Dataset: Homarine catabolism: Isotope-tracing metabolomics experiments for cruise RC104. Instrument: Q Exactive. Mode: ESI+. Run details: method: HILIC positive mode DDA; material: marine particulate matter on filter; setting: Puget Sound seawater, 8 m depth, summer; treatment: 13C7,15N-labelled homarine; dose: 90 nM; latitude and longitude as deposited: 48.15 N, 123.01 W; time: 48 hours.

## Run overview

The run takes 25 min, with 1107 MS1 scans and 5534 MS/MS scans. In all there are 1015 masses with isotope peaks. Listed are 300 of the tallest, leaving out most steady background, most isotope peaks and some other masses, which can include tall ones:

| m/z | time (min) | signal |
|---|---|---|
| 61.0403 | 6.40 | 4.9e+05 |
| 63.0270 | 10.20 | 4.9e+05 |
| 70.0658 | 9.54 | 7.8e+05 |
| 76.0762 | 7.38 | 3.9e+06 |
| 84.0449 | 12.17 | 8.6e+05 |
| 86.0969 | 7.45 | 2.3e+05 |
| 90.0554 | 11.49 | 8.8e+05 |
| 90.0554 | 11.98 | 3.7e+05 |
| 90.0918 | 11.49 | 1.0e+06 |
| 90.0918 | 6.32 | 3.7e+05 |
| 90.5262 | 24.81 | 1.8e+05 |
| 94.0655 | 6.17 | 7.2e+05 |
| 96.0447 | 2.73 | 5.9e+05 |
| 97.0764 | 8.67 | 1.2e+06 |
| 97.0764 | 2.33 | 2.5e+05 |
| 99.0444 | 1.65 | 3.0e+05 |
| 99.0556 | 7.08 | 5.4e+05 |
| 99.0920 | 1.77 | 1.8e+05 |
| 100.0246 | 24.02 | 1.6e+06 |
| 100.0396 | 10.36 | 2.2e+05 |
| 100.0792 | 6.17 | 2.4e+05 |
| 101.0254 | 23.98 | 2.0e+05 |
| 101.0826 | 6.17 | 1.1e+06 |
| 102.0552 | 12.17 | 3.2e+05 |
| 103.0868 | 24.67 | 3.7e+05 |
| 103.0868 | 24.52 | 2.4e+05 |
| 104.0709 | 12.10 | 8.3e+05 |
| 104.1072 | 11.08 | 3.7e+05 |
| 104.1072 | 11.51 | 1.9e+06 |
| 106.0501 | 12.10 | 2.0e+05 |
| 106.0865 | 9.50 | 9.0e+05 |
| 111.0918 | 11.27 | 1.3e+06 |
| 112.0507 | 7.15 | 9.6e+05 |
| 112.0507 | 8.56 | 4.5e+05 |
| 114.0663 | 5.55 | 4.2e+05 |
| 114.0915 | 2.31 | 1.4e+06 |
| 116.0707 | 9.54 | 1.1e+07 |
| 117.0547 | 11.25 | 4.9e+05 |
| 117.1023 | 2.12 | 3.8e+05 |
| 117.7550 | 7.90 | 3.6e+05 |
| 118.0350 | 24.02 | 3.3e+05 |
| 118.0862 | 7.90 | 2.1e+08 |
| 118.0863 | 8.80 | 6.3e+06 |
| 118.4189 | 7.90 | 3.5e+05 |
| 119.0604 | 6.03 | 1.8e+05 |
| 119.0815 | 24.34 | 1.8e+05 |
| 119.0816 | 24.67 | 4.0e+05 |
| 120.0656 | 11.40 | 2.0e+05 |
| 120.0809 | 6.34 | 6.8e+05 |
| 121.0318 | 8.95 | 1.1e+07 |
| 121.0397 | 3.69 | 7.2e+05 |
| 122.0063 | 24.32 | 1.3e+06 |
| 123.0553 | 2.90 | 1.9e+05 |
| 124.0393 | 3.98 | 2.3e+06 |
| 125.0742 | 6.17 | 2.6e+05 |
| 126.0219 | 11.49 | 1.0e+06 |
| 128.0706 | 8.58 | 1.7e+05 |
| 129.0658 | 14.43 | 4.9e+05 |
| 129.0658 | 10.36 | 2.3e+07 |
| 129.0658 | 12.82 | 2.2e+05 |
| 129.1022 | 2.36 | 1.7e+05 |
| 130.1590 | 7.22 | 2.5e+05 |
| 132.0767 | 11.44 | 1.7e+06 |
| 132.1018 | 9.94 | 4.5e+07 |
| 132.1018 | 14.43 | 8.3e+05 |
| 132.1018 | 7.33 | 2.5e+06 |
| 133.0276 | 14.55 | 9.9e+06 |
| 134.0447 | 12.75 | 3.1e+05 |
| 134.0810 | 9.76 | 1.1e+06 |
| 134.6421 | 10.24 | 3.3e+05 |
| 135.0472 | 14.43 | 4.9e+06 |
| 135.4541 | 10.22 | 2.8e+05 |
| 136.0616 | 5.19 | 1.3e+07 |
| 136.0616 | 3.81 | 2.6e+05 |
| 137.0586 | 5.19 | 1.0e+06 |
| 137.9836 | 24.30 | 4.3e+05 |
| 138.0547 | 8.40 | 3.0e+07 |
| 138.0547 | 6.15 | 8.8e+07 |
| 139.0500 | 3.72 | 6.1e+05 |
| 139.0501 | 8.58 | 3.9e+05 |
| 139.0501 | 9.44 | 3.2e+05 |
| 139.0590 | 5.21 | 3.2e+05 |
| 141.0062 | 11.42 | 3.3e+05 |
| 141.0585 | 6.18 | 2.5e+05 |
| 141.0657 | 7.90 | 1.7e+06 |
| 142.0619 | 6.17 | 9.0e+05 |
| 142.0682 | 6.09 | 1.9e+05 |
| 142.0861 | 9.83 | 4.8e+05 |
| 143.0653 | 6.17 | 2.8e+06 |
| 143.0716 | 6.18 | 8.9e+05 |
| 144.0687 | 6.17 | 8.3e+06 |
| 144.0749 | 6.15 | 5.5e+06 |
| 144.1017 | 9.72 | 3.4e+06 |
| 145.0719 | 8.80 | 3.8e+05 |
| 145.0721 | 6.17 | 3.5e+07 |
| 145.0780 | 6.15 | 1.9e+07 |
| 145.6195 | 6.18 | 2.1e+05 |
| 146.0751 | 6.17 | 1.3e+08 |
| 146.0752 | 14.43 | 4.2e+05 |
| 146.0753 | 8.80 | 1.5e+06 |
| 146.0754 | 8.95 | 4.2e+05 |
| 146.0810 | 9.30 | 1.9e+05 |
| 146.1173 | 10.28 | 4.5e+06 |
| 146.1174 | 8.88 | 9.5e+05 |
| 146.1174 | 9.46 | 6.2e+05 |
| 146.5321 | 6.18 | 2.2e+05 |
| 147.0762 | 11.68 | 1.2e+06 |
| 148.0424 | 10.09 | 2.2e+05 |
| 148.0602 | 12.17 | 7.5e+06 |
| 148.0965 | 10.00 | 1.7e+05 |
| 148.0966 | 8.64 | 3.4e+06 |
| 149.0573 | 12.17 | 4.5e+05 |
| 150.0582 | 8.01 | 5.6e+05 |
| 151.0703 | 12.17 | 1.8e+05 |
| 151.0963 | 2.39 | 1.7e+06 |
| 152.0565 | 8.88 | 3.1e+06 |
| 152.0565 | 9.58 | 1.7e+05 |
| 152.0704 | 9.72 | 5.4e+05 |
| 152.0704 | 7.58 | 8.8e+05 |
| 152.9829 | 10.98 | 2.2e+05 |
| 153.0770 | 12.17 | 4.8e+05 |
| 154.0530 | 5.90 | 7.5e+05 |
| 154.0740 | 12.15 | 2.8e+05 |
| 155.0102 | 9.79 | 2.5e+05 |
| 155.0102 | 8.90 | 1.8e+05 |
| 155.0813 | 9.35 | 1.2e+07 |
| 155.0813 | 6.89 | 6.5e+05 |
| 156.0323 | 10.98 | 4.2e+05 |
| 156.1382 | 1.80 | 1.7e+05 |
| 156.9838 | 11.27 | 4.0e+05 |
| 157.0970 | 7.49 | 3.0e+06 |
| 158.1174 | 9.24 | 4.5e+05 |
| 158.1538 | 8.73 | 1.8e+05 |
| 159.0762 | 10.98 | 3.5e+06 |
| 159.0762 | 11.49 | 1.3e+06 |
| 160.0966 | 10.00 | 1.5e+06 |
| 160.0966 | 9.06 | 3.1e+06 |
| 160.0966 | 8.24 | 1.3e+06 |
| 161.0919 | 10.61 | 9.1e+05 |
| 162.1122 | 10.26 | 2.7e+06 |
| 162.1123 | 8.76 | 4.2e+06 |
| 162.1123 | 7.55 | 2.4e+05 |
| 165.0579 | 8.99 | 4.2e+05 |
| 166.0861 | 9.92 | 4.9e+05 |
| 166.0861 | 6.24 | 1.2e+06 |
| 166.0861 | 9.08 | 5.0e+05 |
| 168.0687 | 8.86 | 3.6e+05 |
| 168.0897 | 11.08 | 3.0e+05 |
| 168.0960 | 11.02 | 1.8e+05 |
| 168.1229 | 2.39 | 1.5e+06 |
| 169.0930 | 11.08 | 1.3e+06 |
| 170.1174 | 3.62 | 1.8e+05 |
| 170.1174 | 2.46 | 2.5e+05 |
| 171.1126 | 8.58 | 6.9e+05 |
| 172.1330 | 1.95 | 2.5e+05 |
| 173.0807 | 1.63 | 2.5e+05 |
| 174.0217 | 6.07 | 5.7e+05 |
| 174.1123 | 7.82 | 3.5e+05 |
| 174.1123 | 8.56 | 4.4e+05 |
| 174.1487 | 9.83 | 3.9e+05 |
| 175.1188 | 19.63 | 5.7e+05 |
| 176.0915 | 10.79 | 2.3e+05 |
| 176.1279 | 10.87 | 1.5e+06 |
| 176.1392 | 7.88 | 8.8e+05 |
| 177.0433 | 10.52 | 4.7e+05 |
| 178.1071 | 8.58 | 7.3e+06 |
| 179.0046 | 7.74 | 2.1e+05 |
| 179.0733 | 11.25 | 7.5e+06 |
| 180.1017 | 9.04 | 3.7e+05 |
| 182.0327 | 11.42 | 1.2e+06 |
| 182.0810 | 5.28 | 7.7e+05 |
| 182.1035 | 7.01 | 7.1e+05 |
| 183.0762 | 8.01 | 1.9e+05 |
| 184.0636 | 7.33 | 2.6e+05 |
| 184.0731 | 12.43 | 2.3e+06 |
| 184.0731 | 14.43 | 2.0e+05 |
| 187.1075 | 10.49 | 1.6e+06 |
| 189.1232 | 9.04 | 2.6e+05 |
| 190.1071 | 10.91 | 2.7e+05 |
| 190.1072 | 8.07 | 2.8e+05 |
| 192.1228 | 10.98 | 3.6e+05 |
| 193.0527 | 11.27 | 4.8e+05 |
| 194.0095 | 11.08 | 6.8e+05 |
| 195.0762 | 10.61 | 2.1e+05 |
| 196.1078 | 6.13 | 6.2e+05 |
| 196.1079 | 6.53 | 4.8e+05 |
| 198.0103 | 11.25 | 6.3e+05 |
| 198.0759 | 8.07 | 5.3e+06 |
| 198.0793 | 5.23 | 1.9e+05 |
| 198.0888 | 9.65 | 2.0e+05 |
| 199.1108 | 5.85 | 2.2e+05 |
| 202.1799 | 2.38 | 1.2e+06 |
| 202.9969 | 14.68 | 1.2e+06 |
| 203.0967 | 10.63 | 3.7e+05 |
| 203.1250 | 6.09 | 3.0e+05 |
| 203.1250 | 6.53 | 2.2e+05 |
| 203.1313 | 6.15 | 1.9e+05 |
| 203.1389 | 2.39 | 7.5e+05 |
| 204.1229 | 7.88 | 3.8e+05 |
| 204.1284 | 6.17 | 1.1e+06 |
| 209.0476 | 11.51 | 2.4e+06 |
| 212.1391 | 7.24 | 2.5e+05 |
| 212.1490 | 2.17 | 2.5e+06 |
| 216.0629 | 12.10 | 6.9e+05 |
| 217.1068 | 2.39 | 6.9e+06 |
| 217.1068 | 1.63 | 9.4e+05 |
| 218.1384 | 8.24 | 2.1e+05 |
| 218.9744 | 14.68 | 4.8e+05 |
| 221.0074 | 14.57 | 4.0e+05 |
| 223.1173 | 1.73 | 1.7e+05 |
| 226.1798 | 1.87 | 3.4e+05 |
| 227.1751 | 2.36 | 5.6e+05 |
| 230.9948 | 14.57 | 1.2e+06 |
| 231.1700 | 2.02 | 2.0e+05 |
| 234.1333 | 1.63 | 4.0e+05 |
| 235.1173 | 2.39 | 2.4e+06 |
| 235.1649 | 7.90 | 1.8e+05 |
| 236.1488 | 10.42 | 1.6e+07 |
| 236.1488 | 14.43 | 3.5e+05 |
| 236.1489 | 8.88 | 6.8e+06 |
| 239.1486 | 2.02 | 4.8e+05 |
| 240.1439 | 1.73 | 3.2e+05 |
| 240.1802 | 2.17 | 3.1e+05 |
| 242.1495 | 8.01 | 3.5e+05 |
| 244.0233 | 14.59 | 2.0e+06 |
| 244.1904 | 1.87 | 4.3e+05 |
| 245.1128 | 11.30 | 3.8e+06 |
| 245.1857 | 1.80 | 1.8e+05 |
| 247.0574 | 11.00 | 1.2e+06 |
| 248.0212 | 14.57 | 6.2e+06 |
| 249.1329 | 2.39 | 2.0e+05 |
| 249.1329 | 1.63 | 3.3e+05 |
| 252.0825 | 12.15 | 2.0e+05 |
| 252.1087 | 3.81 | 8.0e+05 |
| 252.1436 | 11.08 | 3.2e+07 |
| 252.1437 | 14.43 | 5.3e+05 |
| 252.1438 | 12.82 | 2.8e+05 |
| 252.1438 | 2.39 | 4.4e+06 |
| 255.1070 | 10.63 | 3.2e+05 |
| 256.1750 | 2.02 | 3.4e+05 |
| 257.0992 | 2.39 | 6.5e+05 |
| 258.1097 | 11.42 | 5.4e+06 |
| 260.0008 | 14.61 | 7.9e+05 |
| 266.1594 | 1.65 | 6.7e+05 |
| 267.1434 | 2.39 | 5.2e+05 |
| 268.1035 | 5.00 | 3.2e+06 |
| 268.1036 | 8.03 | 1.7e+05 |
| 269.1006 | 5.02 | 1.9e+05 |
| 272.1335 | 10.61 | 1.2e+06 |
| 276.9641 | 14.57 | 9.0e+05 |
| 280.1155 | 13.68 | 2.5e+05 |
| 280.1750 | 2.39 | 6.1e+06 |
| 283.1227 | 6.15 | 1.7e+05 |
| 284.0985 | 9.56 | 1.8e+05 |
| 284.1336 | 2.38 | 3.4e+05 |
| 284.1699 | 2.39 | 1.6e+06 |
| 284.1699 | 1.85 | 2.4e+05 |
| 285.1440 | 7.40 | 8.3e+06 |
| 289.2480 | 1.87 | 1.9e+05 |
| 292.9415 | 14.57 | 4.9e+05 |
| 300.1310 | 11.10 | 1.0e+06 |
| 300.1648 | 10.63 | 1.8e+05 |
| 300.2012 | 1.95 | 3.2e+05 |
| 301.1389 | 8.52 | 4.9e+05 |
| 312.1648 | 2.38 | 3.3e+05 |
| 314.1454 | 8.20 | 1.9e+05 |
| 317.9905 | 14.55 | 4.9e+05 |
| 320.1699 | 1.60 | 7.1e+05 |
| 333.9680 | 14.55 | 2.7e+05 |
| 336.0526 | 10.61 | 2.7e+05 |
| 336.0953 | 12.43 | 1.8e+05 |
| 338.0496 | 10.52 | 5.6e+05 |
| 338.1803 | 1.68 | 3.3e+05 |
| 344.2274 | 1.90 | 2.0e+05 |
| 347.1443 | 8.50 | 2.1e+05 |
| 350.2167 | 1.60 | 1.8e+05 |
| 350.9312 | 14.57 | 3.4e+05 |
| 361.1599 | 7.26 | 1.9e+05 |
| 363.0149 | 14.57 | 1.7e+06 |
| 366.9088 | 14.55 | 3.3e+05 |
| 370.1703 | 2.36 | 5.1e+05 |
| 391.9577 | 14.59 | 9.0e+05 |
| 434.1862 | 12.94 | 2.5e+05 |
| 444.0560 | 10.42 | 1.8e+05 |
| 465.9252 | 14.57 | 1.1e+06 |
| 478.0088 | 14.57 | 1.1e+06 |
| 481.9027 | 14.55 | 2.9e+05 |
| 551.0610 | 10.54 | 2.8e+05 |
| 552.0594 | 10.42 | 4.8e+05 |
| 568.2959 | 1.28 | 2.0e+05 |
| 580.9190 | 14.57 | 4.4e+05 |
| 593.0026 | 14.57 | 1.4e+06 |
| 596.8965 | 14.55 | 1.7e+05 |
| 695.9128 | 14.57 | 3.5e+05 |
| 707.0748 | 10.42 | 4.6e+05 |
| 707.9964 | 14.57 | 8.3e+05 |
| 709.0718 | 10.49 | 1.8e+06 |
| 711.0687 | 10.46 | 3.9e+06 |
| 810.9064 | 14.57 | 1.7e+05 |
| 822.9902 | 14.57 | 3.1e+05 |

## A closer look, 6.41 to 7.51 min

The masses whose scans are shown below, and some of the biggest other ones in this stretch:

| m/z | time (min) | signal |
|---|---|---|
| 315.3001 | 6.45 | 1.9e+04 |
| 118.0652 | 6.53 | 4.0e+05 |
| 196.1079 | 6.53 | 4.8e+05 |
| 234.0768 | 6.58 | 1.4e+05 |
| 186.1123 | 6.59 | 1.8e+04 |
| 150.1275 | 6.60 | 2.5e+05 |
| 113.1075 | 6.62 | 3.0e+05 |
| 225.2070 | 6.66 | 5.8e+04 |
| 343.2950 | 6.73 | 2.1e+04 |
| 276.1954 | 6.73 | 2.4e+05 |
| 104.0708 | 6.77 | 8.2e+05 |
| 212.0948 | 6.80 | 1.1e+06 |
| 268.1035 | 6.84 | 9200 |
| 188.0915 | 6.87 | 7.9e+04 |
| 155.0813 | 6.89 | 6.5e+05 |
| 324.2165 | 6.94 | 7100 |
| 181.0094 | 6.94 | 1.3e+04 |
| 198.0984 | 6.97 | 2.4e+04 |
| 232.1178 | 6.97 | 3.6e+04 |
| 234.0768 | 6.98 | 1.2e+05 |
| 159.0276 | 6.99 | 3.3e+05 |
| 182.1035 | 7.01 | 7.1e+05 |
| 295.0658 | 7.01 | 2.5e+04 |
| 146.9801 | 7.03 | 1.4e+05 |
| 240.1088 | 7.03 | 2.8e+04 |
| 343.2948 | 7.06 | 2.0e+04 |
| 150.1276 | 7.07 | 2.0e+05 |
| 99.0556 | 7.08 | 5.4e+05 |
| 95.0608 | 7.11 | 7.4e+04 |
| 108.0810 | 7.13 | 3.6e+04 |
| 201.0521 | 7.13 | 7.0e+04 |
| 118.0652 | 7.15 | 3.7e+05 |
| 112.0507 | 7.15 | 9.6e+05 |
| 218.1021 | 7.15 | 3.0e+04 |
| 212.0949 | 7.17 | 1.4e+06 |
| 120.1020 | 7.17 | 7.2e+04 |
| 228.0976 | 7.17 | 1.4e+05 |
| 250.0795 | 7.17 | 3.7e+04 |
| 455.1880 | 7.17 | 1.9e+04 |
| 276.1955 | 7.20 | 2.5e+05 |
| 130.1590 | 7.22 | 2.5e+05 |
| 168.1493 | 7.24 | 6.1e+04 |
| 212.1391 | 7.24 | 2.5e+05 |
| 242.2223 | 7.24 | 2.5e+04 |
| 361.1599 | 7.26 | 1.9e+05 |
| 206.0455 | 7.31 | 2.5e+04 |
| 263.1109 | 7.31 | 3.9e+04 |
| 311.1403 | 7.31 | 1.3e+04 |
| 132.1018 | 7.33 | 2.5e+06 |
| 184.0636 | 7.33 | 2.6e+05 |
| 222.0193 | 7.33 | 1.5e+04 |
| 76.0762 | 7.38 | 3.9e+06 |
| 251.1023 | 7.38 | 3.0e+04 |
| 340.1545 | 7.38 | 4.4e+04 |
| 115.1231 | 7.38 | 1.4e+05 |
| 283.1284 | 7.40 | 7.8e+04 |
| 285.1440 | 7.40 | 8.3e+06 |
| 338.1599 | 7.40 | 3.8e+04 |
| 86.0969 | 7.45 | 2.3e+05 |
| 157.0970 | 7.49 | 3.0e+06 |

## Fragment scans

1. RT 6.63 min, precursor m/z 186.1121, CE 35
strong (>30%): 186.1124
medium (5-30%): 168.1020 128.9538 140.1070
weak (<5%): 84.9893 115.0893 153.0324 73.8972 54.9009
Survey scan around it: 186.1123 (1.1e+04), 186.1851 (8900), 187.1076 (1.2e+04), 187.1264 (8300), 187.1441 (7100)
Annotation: C9H16NO3+; most likely C9H15NO3 as [M+H]+. No structure assigned.

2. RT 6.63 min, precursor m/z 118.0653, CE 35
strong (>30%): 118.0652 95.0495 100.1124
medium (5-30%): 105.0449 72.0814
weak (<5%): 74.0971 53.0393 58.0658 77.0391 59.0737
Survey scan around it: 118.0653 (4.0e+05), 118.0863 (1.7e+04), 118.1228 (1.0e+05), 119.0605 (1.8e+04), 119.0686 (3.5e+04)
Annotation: Composition C8H8N+; not identified further.

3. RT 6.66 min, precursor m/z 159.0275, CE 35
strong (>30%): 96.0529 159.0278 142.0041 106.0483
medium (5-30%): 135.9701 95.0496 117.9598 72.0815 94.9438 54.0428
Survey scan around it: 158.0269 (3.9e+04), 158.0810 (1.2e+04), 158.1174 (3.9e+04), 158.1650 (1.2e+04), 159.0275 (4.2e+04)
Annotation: Composition C5H4N4NaO+; not identified further. This ion alone may not settle the call. Some main peaks are unassigned, so the spectrum may be mixed.

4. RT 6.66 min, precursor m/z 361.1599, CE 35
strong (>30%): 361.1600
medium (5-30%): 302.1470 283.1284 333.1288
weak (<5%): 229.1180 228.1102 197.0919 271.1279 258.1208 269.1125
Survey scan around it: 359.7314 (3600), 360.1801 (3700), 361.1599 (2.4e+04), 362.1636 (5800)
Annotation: Ion formula probably C15H25N2O8+.
Peak assignments: 197.0919 C9H13N2O3+ (loss of C6H12O5); 228.1102 C10H16N2O4+•; 229.1180 C10H17N2O4+ (loss of C5H8O4); 258.1208 C11H18N2O5+•; 302.1470 C13H22N2O6+•; 361.1600 C15H25N2O8+ (precursor)
Candidates for C15H24N2O8 [M+H]+, with the chance of each: COC1=C(NC=C(O)CO)CC(O)(CO)CC1=NC(C(=O)O)C(C)O (in silico), p=15%; something else, p=85%

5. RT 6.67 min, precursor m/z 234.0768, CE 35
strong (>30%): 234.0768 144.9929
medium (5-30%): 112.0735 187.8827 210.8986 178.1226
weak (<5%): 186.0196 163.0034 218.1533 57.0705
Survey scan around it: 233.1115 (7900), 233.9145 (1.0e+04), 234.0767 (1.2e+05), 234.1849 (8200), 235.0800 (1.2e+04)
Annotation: Tentatively C[N+](C)(CCO)CCCS(=O)(=O)[O-] (C7H17NO4S, [M+Na]+). Likely class: Organic sulfonic acids and derivatives.
Peak assignments: 112.0735 C4H11NNaO+ (loss of C3H6O3S); 144.9929 C3H6NaO3S+ (loss of C4H11NO); 163.0034 C3H8NaO4S+ (loss of C4H9N); 234.0768 C7H17NNaO4S+ (precursor)
Candidates for C7H17NO4S [M+Na]+, with the chance of each: C[N+](C)(CCO)CCCS(=O)(=O)[O-], p=54%; something else, p=46%

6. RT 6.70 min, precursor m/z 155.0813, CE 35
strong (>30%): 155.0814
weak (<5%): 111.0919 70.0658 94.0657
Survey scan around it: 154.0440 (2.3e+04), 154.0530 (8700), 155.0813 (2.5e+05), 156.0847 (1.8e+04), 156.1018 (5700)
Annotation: C7H11N2O2+; most likely C7H10N2O2 as [M+H]+. No structure assigned.
Peak assignments: 70.0658 C4H8N+ (loss of C3H3NO2); 94.0657 C6H8N+ (loss of CH3NO2); 111.0919 C6H11N2+ (loss of CO2); 155.0814 C7H11N2O2+ (precursor)

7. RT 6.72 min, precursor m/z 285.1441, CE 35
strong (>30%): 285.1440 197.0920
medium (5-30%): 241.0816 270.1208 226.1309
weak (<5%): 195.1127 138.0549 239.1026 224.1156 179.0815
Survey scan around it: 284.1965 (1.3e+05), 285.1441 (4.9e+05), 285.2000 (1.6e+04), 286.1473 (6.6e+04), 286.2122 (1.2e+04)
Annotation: C13H20N2O5, seen as [M+H]+. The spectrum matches Palythene, CC=CNC1=C(OC)C(=NCC(=O)O)CC(O)(CO)C1 (MSI level 2). Could also be CCC=NC1=C(OC)C(=NCC(=O)O)CC(O)(CO)C1. Compound class: Organic acids and derivatives > Carboxylic acids and derivatives.
Peak assignments: 138.0549 C7H8NO2+ (loss of C6H13NO3); 179.0815 C9H11N2O2+ (loss of C4H10O3); 195.1127 C10H15N2O2+ (loss of C3H6O3); 197.0920 C9H13N2O3+ (loss of C4H8O2); 226.1309 C11H18N2O3+•; 239.1026 C11H15N2O4+ (loss of C2H6O); 241.0816 C10H13N2O5+ (loss of C3H8); 270.1208 C12H18N2O5+•; 285.1440 C13H21N2O5+ (precursor)

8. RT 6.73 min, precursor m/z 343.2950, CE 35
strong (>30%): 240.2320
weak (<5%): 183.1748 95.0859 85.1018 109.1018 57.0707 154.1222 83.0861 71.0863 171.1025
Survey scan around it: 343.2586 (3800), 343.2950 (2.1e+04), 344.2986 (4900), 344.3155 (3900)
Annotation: Putatively Lauramidopropyl betaine (C19H38N2O3, [M+H]+): CCCCCCCCCCCC(=O)NCCC[N+](C)(C)CC(=O)[O-] Chain isomers are possible.
Peak assignments: 57.0707 C4H9+; 71.0863 C5H11+; 83.0861 C6H11+; 85.1018 C6H13+; 95.0859 C7H11+; 109.1018 C8H13+; 183.1748 C12H23O+ (loss of C7H16N2O2); 240.2320 C15H30NO+ (loss of C4H9NO2)

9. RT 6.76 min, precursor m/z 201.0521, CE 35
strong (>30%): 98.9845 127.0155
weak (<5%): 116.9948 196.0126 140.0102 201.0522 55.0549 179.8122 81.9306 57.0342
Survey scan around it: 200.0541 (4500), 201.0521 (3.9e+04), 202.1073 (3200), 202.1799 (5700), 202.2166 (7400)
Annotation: C5H14O6P+; most likely C5H13O6P as [M+H]+. No structure assigned.
Peak assignments: 98.9845 H4O4P+ (loss of C5H10O2); 127.0155 C2H8O4P+ (loss of C3H6O2); 201.0522 C5H14O6P+ (precursor)
Candidates for C5H13O6P [M+H]+, with the chance of each: 2,3-dihydroxypropyl ethyl hydrogen phosphate, CCOP(=O)(O)OCC(O)CO, p=39%; 1,3-dihydroxypropan-2-yl ethyl hydrogen phosphate, CCOP(=O)(O)OC(CO)CO, p=19%; something else, p=42%

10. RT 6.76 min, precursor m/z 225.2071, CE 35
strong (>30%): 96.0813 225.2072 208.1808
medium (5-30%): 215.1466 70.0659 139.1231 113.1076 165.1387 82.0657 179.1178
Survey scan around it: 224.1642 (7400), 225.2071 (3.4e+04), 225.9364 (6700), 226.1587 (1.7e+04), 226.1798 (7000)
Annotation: C12H25N4+; most likely C12H24N4 as [M+H]+. No structure assigned.
Peak assignments: 70.0659 C4H8N+ (loss of C8H17N3); 82.0657 C5H8N+ (loss of C7H17N3); 96.0813 C6H10N+ (loss of C6H15N3); 113.1076 C6H13N2+ (loss of C6H12N2); 139.1231 C8H15N2+ (loss of C4H10N2); 165.1387 C10H17N2+ (loss of C2H8N2); 208.1808 C12H22N3+ (loss of NH3); 225.2072 C12H25N4+ (precursor)
Candidates for C12H24N4 [M+H]+, with the chance of each: CC1CC2NC(C)NC3NC(C)CC(N1)C23, p=14%; 5,12-dimethyl-1,4,8,11-tetrazacyclotetradeca-4,11-diene, CC1=NCCNCCC(C)=NCCNCC1, p=10%; CC1CC2NC(C)CC3NC(C)CC(N1)N32, p=4%; something else, p=72%

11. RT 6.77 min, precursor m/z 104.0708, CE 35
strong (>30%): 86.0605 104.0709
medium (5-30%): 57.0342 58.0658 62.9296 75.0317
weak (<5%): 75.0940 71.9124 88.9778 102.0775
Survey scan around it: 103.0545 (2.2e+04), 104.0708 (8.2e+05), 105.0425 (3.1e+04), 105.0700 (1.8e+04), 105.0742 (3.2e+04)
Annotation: Likely 3-aminoisobutanoic acid, CC(CN)C(=O)O (C4H9NO2, [M+H]+).
Peak assignments: 57.0342 C3H5O+ (loss of CH5NO); 58.0658 C3H8N+ (loss of CH2O2); 86.0605 C4H8NO+ (loss of H2O); 104.0709 C4H10NO2+ (precursor)
Candidates for C4H9NO2 [M+H]+, with the chance of each: 3-aminoisobutanoic acid, CC(CN)C(=O)O, p=79%; something else, p=21%

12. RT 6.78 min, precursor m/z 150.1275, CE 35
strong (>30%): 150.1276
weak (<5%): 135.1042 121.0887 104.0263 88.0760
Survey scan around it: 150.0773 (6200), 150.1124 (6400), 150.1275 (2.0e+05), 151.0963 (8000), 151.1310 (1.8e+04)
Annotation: Composition C10H16N+; not identified further.
Peak assignments: 121.0887 C8H11N+•; 135.1042 C9H13N+•; 150.1276 C10H16N+ (precursor)

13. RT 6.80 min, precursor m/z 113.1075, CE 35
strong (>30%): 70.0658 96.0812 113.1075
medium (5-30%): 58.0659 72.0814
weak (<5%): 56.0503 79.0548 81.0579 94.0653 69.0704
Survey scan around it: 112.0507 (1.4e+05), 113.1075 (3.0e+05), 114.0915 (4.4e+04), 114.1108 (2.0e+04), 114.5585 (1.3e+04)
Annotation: Composition C6H13N2+; not identified further.
Peak assignments: 56.0503 C3H6N+ (loss of C3H7N); 58.0659 C3H8N+ (loss of C3H5N); 70.0658 C4H8N+ (loss of C2H5N); 72.0814 C4H10N+ (loss of C2H3N); 96.0812 C6H10N+ (loss of NH3); 113.1075 C6H13N2+ (precursor)

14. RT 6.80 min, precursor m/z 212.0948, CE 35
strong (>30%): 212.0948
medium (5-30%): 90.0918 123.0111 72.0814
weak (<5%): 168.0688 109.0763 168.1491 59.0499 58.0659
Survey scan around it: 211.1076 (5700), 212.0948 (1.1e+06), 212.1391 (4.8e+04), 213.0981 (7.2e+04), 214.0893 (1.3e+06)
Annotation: Composition C7H18NO4S+; not identified further. Likely class: Organic sulfonic acids and derivatives.
Peak assignments: 58.0659 C3H8N+ (loss of C4H10O4S); 59.0499 C3H7O+ (loss of C4H11NO3S); 72.0814 C4H10N+ (loss of C3H8O4S); 90.0918 C4H12NO+ (loss of C3H6O3S); 123.0111 C3H7O3S+ (loss of C4H11NO); 168.0688 C5H14NO3S+ (loss of C2H4O); 212.0948 C7H18NO4S+ (precursor)

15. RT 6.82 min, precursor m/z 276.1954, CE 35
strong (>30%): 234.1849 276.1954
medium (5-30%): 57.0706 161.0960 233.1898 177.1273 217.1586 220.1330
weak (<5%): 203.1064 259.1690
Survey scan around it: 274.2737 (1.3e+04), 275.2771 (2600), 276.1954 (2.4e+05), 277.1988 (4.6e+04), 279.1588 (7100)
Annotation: Composition C17H26NO2+; not identified further.
Peak assignments: 57.0706 C4H9+; 161.0960 C11H13O+ (loss of C6H13NO); 177.1273 C12H17O+ (loss of C5H9NO); 203.1064 C13H15O2+ (loss of C4H11N); 217.1586 C15H21O+ (loss of C2H5NO); 220.1330 C13H18NO2+ (loss of C4H8); 233.1898 C16H25O+ (loss of HNCO); 234.1849 C15H24NO+ (loss of C2H2O); 259.1690 C17H23O2+ (loss of NH3); 276.1954 C17H26NO2+ (precursor)
Candidates for C17H25NO2 [M+H]+, with the chance of each: CC(C)(C)c1cc(C2CC(=O)N2)cc(C(C)(C)C)c1O (in silico), p=10%; 3-(3,5-ditert-butyl-2-hydroxyphenyl)prop-2-enamide, CC(C)(C)c1cc(C=CC(N)=O)c(O)c(C(C)(C)C)c1, p=3%; something else, p=87%

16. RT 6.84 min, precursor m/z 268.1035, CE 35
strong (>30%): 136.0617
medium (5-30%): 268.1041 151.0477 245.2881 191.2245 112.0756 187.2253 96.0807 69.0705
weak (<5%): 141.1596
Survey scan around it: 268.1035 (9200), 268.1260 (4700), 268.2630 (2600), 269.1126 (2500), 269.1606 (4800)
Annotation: Ion formula probably C10H14N5O4+.
Peak assignments: 69.0705 C5H9+ (loss of C5H5N5O4); 96.0807 C6H10N+ (loss of C4H4N4O4); 112.0756 C6H10NO+ (loss of C4H4N4O3); 136.0617 C5H6N5+ (loss of C5H8O4); 268.1041 C10H14N5O4+ (precursor)
Candidates for C10H13N5O4 [M+H]+, with the chance of each: 2-(hydroxymethyl)-5-(2-imino-1H-purin-9-yl)oxolane-3,4-diol, N=c1nc2c(c[nH]1)ncn2C1OC(CO)C(O)C1O, p=13%; Adenosine, Nc1ncnc2c1ncn2C1OC(CO)C(O)C1O, p=5%; something else, p=82%

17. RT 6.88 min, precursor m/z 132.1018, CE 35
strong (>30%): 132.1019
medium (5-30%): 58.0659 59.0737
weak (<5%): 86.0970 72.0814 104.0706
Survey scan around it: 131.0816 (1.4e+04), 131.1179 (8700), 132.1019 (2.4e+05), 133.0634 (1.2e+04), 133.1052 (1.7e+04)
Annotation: Composition C6H14NO2+; not identified further.
Peak assignments: 58.0659 C3H8N+ (loss of C3H6O2); 72.0814 C4H10N+ (loss of C2H4O2); 86.0970 C5H12N+ (loss of CH2O2); 104.0706 C4H10NO2+ (loss of C2H4); 132.1019 C6H14NO2+ (precursor)
Candidates for C6H13NO2 [M+H]+, with the chance of each: Alanine betaine, CC(C(=O)[O-])[N+](C)(C)C, p=27%; something else, p=73%

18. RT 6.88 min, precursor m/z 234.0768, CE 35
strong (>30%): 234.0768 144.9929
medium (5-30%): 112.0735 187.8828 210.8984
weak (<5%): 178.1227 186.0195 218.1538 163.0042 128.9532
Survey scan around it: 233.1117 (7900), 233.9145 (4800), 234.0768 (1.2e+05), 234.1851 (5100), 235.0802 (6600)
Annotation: Tentatively C[N+](C)(CCO)CCCS(=O)(=O)[O-] (C7H17NO4S, [M+Na]+). Likely class: Organic sulfonic acids and derivatives.
Peak assignments: 112.0735 C4H11NNaO+ (loss of C3H6O3S); 144.9929 C3H6NaO3S+ (loss of C4H11NO); 234.0768 C7H17NNaO4S+ (precursor)
Candidates for C7H17NO4S [M+Na]+, with the chance of each: C[N+](C)(CCO)CCCS(=O)(=O)[O-], p=54%; something else, p=46%

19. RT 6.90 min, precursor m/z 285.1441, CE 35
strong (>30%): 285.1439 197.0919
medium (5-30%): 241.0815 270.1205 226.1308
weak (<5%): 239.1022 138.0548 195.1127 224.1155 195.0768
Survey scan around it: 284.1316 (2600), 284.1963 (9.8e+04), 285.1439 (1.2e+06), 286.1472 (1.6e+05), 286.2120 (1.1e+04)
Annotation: [M+H]+ of Palythene (C13H20N2O5); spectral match. CC=CNC1=C(OC)C(=NCC(=O)O)CC(O)(CO)C1 The spectrum does not separate it from CCC=NC1=C(OC)C(=NCC(=O)O)CC(O)(CO)C1. (Organic acids and derivatives / Carboxylic acids and derivatives).
Peak assignments: 138.0548 C7H8NO2+ (loss of C6H13NO3); 195.1127 C10H15N2O2+ (loss of C3H6O3); 197.0919 C9H13N2O3+ (loss of C4H8O2); 226.1308 C11H18N2O3+•; 239.1022 C11H15N2O4+ (loss of C2H6O); 241.0815 C10H13N2O5+ (loss of C3H8); 285.1439 C13H21N2O5+ (precursor)

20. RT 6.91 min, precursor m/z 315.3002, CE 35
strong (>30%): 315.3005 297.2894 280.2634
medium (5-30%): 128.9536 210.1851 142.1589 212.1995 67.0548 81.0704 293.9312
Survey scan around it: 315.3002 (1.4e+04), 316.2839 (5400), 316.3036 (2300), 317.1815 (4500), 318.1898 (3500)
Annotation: Ion formula probably C18H39N2O2+.

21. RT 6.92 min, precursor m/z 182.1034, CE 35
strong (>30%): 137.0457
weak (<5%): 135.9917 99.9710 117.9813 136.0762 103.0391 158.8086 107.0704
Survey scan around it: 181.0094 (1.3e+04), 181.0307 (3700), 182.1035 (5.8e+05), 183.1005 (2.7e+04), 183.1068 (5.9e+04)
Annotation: C7H12N5O+; most likely C7H11N5O as [M+H]+. No structure assigned. This scan alone may not settle the call.
Peak assignments: 137.0457 C5H5N4O+ (loss of C2H7N)

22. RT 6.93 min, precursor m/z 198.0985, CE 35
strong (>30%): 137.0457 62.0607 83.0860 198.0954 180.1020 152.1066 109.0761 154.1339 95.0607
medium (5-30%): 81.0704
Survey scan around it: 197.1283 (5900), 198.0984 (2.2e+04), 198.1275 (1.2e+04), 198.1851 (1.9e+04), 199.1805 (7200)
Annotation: Fragments with one fitting formula: 137.0457 C5H5N4O+, 109.0761 C6H9N2+, 95.0607 C5H7N2+, 62.0607 C2H8NO+. The spectrum may be mixed.

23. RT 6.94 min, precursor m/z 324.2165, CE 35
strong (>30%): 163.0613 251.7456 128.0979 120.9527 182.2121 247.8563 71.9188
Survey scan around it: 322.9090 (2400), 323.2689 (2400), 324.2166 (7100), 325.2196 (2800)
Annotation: Ion formula probably C18H30NO4+.

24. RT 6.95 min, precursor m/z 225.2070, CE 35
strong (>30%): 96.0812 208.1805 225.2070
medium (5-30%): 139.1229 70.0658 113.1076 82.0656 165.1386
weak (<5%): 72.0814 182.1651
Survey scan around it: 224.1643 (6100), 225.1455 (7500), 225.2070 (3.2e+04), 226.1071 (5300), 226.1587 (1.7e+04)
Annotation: C12H25N4+; most likely C12H24N4 as [M+H]+. No structure assigned.
Peak assignments: 70.0658 C4H8N+ (loss of C8H17N3); 82.0656 C5H8N+ (loss of C7H17N3); 96.0812 C6H10N+ (loss of C6H15N3); 113.1076 C6H13N2+ (loss of C6H12N2); 139.1229 C8H15N2+ (loss of C4H10N2); 165.1386 C10H17N2+ (loss of C2H8N2); 208.1805 C12H22N3+ (loss of NH3); 225.2070 C12H25N4+ (precursor)
Candidates for C12H24N4 [M+H]+, with the chance of each: CC1CC2NC(C)NC3NC(C)CC(N1)C23, p=14%; 5,12-dimethyl-1,4,8,11-tetrazacyclotetradeca-4,11-diene, CC1=NCCNCCC(C)=NCCNCC1, p=10%; CC1CC2NC(C)CC3NC(C)CC(N1)N32, p=4%; something else, p=72%

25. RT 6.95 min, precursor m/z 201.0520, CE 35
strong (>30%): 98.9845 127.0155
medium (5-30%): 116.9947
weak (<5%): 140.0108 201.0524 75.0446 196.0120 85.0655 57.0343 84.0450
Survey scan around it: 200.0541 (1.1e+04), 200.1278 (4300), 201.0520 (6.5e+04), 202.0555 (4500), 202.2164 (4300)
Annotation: C5H14O6P+; most likely C5H13O6P as [M+H]+. No structure assigned.
Peak assignments: 98.9845 H4O4P+ (loss of C5H10O2); 116.9947 H6O5P+ (loss of C5H8O); 127.0155 C2H8O4P+ (loss of C3H6O2); 201.0524 C5H14O6P+ (precursor)
Candidates for C5H13O6P [M+H]+, with the chance of each: 2,3-dihydroxypropyl ethyl hydrogen phosphate, CCOP(=O)(O)OCC(O)CO, p=39%; 1,3-dihydroxypropan-2-yl ethyl hydrogen phosphate, CCOP(=O)(O)OC(CO)CO, p=19%; something else, p=42%

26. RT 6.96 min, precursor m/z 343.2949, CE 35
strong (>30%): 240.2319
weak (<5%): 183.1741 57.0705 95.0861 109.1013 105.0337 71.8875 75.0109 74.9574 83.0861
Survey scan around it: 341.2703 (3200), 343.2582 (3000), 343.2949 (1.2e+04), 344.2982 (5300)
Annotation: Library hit: Lauramidopropyl betaine; C19H38N2O3; [M+H]+; C(CCCCCCCCC)CC(=O)NCCC[N+](C)(C)CC(=O)[O-]. Chain isomers are possible.
Peak assignments: 57.0705 C4H9+; 83.0861 C6H11+; 95.0861 C7H11+; 109.1013 C8H13+; 183.1741 C12H23O+ (loss of C7H16N2O2); 240.2319 C15H30NO+ (loss of C4H9NO2)

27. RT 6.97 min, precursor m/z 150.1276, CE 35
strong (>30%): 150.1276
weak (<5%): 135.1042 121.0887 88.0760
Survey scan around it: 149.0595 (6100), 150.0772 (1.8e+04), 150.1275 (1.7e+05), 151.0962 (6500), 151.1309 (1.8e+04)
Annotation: Composition C10H16N+; not identified further.
Peak assignments: 121.0887 C8H11N+•; 135.1042 C9H13N+•; 150.1276 C10H16N+ (precursor)

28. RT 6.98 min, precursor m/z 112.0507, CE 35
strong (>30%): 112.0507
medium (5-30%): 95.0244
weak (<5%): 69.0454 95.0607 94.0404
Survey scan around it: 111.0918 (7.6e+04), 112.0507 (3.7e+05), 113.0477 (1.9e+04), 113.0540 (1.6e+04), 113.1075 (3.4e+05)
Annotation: Composition C4H6N3O+; not identified further. Likely class: Diazines. Possibly formed in the source.
Peak assignments: 69.0454 C3H5N2+ (loss of HNCO); 94.0404 C4H4N3+ (loss of H2O); 95.0244 C4H3N2O+ (loss of NH3); 112.0507 C4H6N3O+ (precursor)

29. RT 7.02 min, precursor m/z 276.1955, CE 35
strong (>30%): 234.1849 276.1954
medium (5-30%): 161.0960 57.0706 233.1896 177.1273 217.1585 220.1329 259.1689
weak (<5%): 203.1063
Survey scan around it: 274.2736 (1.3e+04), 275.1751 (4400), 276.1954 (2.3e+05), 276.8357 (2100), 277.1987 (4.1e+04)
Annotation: Composition C17H26NO2+; not identified further.
Peak assignments: 57.0706 C4H9+; 161.0960 C11H13O+ (loss of C6H13NO); 177.1273 C12H17O+ (loss of C5H9NO); 203.1063 C13H15O2+ (loss of C4H11N); 217.1585 C15H21O+ (loss of C2H5NO); 220.1329 C13H18NO2+ (loss of C4H8); 233.1896 C16H25O+ (loss of HNCO); 234.1849 C15H24NO+ (loss of C2H2O); 259.1689 C17H23O2+ (loss of NH3); 276.1954 C17H26NO2+ (precursor)
Candidates for C17H25NO2 [M+H]+, with the chance of each: CC(C)(C)c1cc(C2CC(=O)N2)cc(C(C)(C)C)c1O (in silico), p=10%; 3-(3,5-ditert-butyl-2-hydroxyphenyl)prop-2-enamide, CC(C)(C)c1cc(C=CC(N)=O)c(O)c(C(C)(C)C)c1, p=3%; something else, p=87%

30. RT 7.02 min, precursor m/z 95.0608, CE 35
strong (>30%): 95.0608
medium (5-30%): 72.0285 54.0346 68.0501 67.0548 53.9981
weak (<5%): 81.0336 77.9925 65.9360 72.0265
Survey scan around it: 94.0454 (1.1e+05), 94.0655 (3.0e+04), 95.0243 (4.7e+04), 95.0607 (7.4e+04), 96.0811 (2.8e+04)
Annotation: Mass differences fit HCN to 68.0501. Fragments with one fitting formula: 68.0501 C4H6N+, 67.0548 C5H7+. The spectrum may be mixed.

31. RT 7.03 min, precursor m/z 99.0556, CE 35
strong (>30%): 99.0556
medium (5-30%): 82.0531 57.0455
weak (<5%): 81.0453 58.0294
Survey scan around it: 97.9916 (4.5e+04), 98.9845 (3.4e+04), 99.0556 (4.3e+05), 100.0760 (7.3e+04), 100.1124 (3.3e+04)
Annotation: Ion formula probably C4H7N2O+.
Peak assignments: 57.0455 C2H5N2+ (loss of C2H2O); 58.0294 C2H4NO+ (loss of C2H3N); 81.0453 C4H5N2+ (loss of H2O); 99.0556 C4H7N2O+ (precursor)

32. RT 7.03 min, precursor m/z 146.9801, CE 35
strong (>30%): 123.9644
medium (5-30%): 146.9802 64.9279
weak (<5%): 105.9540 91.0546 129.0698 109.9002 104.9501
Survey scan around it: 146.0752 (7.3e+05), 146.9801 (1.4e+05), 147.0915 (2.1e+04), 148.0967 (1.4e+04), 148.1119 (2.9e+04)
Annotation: Probably not a sample metabolite as such: magnesium adduct ion, MgC2H4N2O2Cl+.

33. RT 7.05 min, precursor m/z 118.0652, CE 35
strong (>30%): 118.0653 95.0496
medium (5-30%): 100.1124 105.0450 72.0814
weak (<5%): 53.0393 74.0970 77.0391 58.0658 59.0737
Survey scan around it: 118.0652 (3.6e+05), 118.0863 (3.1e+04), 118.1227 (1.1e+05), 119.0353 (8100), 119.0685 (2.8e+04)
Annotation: Composition C8H8N+; not identified further.

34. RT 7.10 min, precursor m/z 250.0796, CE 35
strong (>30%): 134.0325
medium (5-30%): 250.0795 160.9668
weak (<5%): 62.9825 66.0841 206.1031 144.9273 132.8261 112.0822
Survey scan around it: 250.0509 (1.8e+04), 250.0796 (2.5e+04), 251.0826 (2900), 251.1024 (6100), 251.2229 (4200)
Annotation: Ion formula probably C9H13N3NaO4+.
Peak assignments: 134.0325 C4H5N3NaO+ (loss of C5H8O3); 250.0795 C9H13N3NaO4+ (precursor)

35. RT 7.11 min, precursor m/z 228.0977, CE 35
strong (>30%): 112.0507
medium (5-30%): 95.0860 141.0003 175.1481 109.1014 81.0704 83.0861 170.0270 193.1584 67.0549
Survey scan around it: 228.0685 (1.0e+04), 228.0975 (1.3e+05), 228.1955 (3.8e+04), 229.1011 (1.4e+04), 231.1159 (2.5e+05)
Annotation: Comes out with scan 34, and together they fit one molecule, C9H13N3O4, as [M+Na]+ there and [M+H]+ here. [M+H]+ of C9H13N3O4; a weak lead is Deoxycytidine, N=c1ccn(C2CC(O)C(CO)O2)c(O)n1 or something close to it.
Peak assignments: 67.0549 C5H7+ (loss of C4H7N3O4); 81.0704 C6H9+ (loss of C3H5N3O4); 83.0861 C6H11+ (loss of C3H3N3O4); 95.0860 C7H11+ (loss of C2H3N3O4); 109.1014 C8H13+ (loss of CHN3O4); 112.0507 C4H6N3O+ (loss of C5H8O3)
Candidates for C9H13N3O4 [M+H]+, with the chance of each: Deoxycytidine, N=c1ccn(C2CC(O)C(CO)O2)c(O)n1, p=35%; CC1OC(n2ccc(N)nc2=O)C(O)C1O, p=4%; Pentopyranine-C, N=c1ccn(C2OCC(O)CC2O)c(O)n1, p=3%; something else, p=58%

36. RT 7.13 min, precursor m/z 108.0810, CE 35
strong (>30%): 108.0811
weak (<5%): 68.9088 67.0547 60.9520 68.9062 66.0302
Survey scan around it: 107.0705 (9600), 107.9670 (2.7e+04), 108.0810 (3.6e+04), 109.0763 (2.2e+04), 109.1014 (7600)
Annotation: Ion formula probably C7H10N+. This scan alone may not settle the call.

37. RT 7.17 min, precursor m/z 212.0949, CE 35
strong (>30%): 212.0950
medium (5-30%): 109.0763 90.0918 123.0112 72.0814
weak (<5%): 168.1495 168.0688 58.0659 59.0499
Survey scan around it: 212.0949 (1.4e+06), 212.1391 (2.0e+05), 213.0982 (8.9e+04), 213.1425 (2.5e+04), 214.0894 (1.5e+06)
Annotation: Ion formula probably C7H18NO4S+. Likely class: Organic sulfonic acids and derivatives.
Peak assignments: 58.0659 C3H8N+ (loss of C4H10O4S); 59.0499 C3H7O+ (loss of C4H11NO3S); 72.0814 C4H10N+ (loss of C3H8O4S); 90.0918 C4H12NO+ (loss of C3H6O3S); 123.0112 C3H7O3S+ (loss of C4H11NO); 168.0688 C5H14NO3S+ (loss of C2H4O); 212.0950 C7H18NO4S+ (precursor)
Candidates for C7H17NO4S [M+H]+, with the chance of each: C[N+](C)(CCO)CCCS(=O)(=O)[O-], p=48%; something else, p=52%

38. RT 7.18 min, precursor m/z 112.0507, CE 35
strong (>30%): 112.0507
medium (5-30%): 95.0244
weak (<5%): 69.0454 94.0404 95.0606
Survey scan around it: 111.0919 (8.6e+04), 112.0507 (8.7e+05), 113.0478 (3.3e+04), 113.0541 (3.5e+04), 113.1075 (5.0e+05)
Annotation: Composition C4H6N3O+; not identified further. Likely class: Diazines. Possibly formed in the source.
Peak assignments: 69.0454 C3H5N2+ (loss of HNCO); 94.0404 C4H4N3+ (loss of H2O); 95.0244 C4H3N2O+ (loss of NH3); 112.0507 C4H6N3O+ (precursor)

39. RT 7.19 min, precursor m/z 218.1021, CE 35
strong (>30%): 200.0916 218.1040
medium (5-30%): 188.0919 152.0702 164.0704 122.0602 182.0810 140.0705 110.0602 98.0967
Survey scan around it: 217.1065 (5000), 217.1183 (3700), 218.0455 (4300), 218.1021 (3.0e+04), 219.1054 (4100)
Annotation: Composition C9H16NO5+; not identified further.
Peak assignments: 98.0967 C6H12N+ (loss of C3H4O5); 110.0602 C6H8NO+ (loss of C3H8O4); 122.0602 C7H8NO+; 140.0705 C7H10NO2+ (loss of C2H6O3); 152.0702 C8H10NO2+; 164.0704 C9H10NO2+ (loss of 3 H2O); 182.0810 C9H12NO3+ (loss of 2 H2O); 188.0919 C8H14NO4+ (loss of CH2O); 200.0916 C9H14NO4+ (loss of H2O); 218.1040 C9H16NO5+ (precursor)
Candidates for C9H15NO5 [M+H]+, with the chance of each: COC1=C(NCO)CC(O)(CO)CC1=O (in silico), p=20%; O=C1CCC2(CO)C(O)C(O)C(O)CN12, p=5%; something else, p=75%

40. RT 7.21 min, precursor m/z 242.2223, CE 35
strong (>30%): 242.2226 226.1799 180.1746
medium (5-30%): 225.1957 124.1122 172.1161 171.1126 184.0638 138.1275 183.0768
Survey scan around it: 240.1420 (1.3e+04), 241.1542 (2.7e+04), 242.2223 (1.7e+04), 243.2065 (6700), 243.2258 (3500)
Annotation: Mass differences fit NH3 to 225.1957. Fragments with one fitting formula: 124.1122 C8H14N+.

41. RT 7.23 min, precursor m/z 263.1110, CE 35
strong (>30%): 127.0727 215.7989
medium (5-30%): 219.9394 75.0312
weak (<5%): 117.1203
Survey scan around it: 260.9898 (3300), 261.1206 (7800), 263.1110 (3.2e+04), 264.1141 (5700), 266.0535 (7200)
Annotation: Ion formula probably C10H16N4NaO3+.
Peak assignments: 127.0727 C5H12NaO2+ (loss of C5H4N4O)

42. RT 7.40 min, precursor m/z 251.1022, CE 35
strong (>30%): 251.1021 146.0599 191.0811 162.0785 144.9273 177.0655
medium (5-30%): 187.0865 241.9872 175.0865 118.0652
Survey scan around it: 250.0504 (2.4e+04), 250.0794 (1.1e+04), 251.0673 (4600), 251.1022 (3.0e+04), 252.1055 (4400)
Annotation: Composition C12H15N2O4+; not identified further.
Peak assignments: 118.0652 C8H8N+ (loss of C4H7NO4); 146.0599 C9H8NO+ (loss of C3H7NO3); 162.0785 C9H10N2O+•; 175.0865 C10H11N2O+ (loss of C2H4O3); 177.0655 C9H9N2O2+ (loss of C3H6O2); 187.0865 C11H11N2O+ (loss of CH2O2 + H2O); 191.0811 C10H11N2O2+ (loss of C2H4O2); 251.1021 C12H15N2O4+ (precursor)

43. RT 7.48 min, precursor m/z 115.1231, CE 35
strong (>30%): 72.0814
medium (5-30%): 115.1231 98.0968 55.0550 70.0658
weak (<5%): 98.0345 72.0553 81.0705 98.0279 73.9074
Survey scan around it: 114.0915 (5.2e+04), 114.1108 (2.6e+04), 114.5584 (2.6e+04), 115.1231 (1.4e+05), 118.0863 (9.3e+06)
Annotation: C6H15N2+; most likely C6H14N2 as [M+H]+. No structure assigned.
Peak assignments: 55.0550 C4H7+ (loss of C2H8N2); 70.0658 C4H8N+ (loss of C2H7N); 72.0814 C4H10N+ (loss of C2H5N); 98.0968 C6H12N+ (loss of NH3); 115.1231 C6H15N2+ (precursor)
Candidates for C6H14N2 [M+H]+, with the chance of each: 2,4,5-trimethylimidazolidine, CC1NC(C)C(C)N1, p=5%; 2-methyl-1,3-diazepane, CC1NCCCCN1, p=4%; N'-ethenylbutane-1,4-diamine, C=CNCCCCN, p=4%; 2-(aziridin-1-yl)-2-methylpropan-1-amine, CC(C)(CN)N1CC1, p=3%; something else, p=84%

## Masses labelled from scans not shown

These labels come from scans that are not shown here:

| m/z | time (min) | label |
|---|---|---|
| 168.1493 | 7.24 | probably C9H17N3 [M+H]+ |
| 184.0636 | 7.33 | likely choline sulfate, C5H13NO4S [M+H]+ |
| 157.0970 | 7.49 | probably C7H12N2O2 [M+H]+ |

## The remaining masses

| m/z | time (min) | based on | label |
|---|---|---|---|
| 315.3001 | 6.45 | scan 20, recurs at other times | tentatively C18H39N2O2+ (perhaps background, or a peak's tail) |
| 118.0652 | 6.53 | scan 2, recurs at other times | probably C8H8N+ (perhaps background, or a peak's tail) |
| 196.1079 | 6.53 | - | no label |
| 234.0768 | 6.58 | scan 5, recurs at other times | tentatively C[N+](C)(CCO)CCCS(=O)(=O)[O-], C7H17NO4S [M+Na]+, usually a lab contaminant (perhaps background, or a peak's tail) |
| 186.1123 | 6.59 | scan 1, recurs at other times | probably C9H15NO3 [M+H]+ (perhaps background, or a peak's tail) |
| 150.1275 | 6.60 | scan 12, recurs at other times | C10H16N+ (perhaps background, or a peak's tail) |
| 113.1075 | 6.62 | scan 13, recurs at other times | C6H13N2+ (perhaps background, or a peak's tail) |
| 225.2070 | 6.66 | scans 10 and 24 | probably C12H24N4 [M+H]+ |
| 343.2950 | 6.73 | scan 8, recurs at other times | putatively Lauramidopropyl betaine or an isomer, C19H38N2O3 [M+H]+, usually a lab contaminant (perhaps background, or a peak's tail) |
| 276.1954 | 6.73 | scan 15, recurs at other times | C17H26NO2+ (perhaps background, or a peak's tail) |
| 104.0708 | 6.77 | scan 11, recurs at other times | likely 3-aminoisobutanoic acid, C4H9NO2 [M+H]+ (perhaps background, or a peak's tail) |
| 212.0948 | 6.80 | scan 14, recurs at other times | C7H18NO4S+ (perhaps background, or a peak's tail) |
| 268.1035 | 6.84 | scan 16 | tentatively C10H14N5O4+ |
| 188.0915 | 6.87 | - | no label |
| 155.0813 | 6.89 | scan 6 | probably C7H10N2O2 [M+H]+ |
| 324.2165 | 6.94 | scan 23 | tentatively C18H30NO4+ |
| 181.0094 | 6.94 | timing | probably [M+2Na-H]+ of the molecule that gives 159.0276 (C5H4N4O) |
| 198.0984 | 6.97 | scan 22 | no label |
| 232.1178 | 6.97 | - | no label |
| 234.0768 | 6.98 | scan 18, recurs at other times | tentatively C[N+](C)(CCO)CCCS(=O)(=O)[O-], C7H17NO4S [M+Na]+, usually a lab contaminant (perhaps background, or a peak's tail) |
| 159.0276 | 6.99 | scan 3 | probably C5H4N4NaO+ (the spectrum may be mixed), which with 181.0094 and 295.0658 fits [M+Na]+ of C5H4N4O |
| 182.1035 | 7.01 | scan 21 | probably C7H11N5O [M+H]+ |
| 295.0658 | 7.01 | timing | probably [2M+Na]+ of the molecule that gives 159.0276 (C5H4N4O) |
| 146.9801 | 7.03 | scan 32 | probably a magnesium adduct ion |
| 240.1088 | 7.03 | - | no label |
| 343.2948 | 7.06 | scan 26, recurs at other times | putatively Lauramidopropyl betaine or an isomer, C19H38N2O3 [M+H]+, usually a lab contaminant (perhaps background, or a peak's tail) |
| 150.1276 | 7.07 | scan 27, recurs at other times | C10H16N+ (perhaps background, or a peak's tail) |
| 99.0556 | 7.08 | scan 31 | tentatively C4H7N2O+ |
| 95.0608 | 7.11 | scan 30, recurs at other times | no label (perhaps background, or a peak's tail) |
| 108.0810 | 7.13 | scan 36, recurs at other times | tentatively C7H10N+ (perhaps background, or a peak's tail) |
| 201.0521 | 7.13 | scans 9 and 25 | probably C5H13O6P [M+H]+ |
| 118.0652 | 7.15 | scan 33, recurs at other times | probably C8H8N+ (perhaps background, or a peak's tail) |
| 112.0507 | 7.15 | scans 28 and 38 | C4H6N3O+ |
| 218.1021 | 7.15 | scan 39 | C9H16NO5+ |
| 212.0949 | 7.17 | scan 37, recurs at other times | tentatively C7H18NO4S+ (perhaps background, or a peak's tail) |
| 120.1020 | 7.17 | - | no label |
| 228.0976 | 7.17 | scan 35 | tentatively Deoxycytidine or an isomer, C9H13N3O4 [M+H]+ |
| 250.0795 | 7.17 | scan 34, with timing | probably [M+Na]+ of the molecule that gives 228.0976 (tentatively Deoxycytidine or an isomer) |
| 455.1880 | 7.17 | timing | probably [2M+H]+ of the molecule that gives 228.0976 (tentatively Deoxycytidine or an isomer) |
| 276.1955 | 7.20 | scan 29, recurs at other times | C17H26NO2+ (perhaps background, or a peak's tail) |
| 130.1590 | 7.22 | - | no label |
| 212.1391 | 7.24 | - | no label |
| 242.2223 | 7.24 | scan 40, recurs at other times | no label (perhaps background, or a peak's tail) |
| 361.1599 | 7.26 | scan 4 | tentatively C15H25N2O8+ |
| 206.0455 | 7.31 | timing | probably [M+Na]+ of the molecule that gives 184.0636 (likely choline sulfate) |
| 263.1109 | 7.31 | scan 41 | tentatively C10H16N4NaO3+ |
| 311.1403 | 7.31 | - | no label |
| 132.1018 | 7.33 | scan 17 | C6H14NO2+ |
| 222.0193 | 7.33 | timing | probably [M+K]+ of the molecule that gives 184.0636 (likely choline sulfate) |
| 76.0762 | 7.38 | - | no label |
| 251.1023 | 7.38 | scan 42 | C12H15N2O4+ |
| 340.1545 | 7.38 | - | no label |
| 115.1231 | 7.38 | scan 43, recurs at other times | probably C6H14N2 [M+H]+ (perhaps background, or a peak's tail) |
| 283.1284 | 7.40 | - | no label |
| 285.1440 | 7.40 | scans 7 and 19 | putatively Palythene or an isomer, C13H20N2O5 [M+H]+ |
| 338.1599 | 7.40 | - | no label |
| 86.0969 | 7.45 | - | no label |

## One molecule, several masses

- At 6.99 min, 3 masses probably come from one molecule, C5H4N4O: 159.0276 [M+Na]+, 181.0094 [M+2Na-H]+ and 295.0658 [2M+Na]+.
- At 7.17 min, 3 masses probably come from one molecule, tentatively Deoxycytidine or an isomer (C9H13N3O4): 228.0976 [M+H]+, 250.0795 [M+Na]+ and 455.1880 [2M+H]+.
- At 7.33 min, 3 masses probably come from one molecule, likely choline sulfate (C5H13NO4S): 184.0636 [M+H]+, 206.0455 [M+Na]+ and 222.0193 [M+K]+.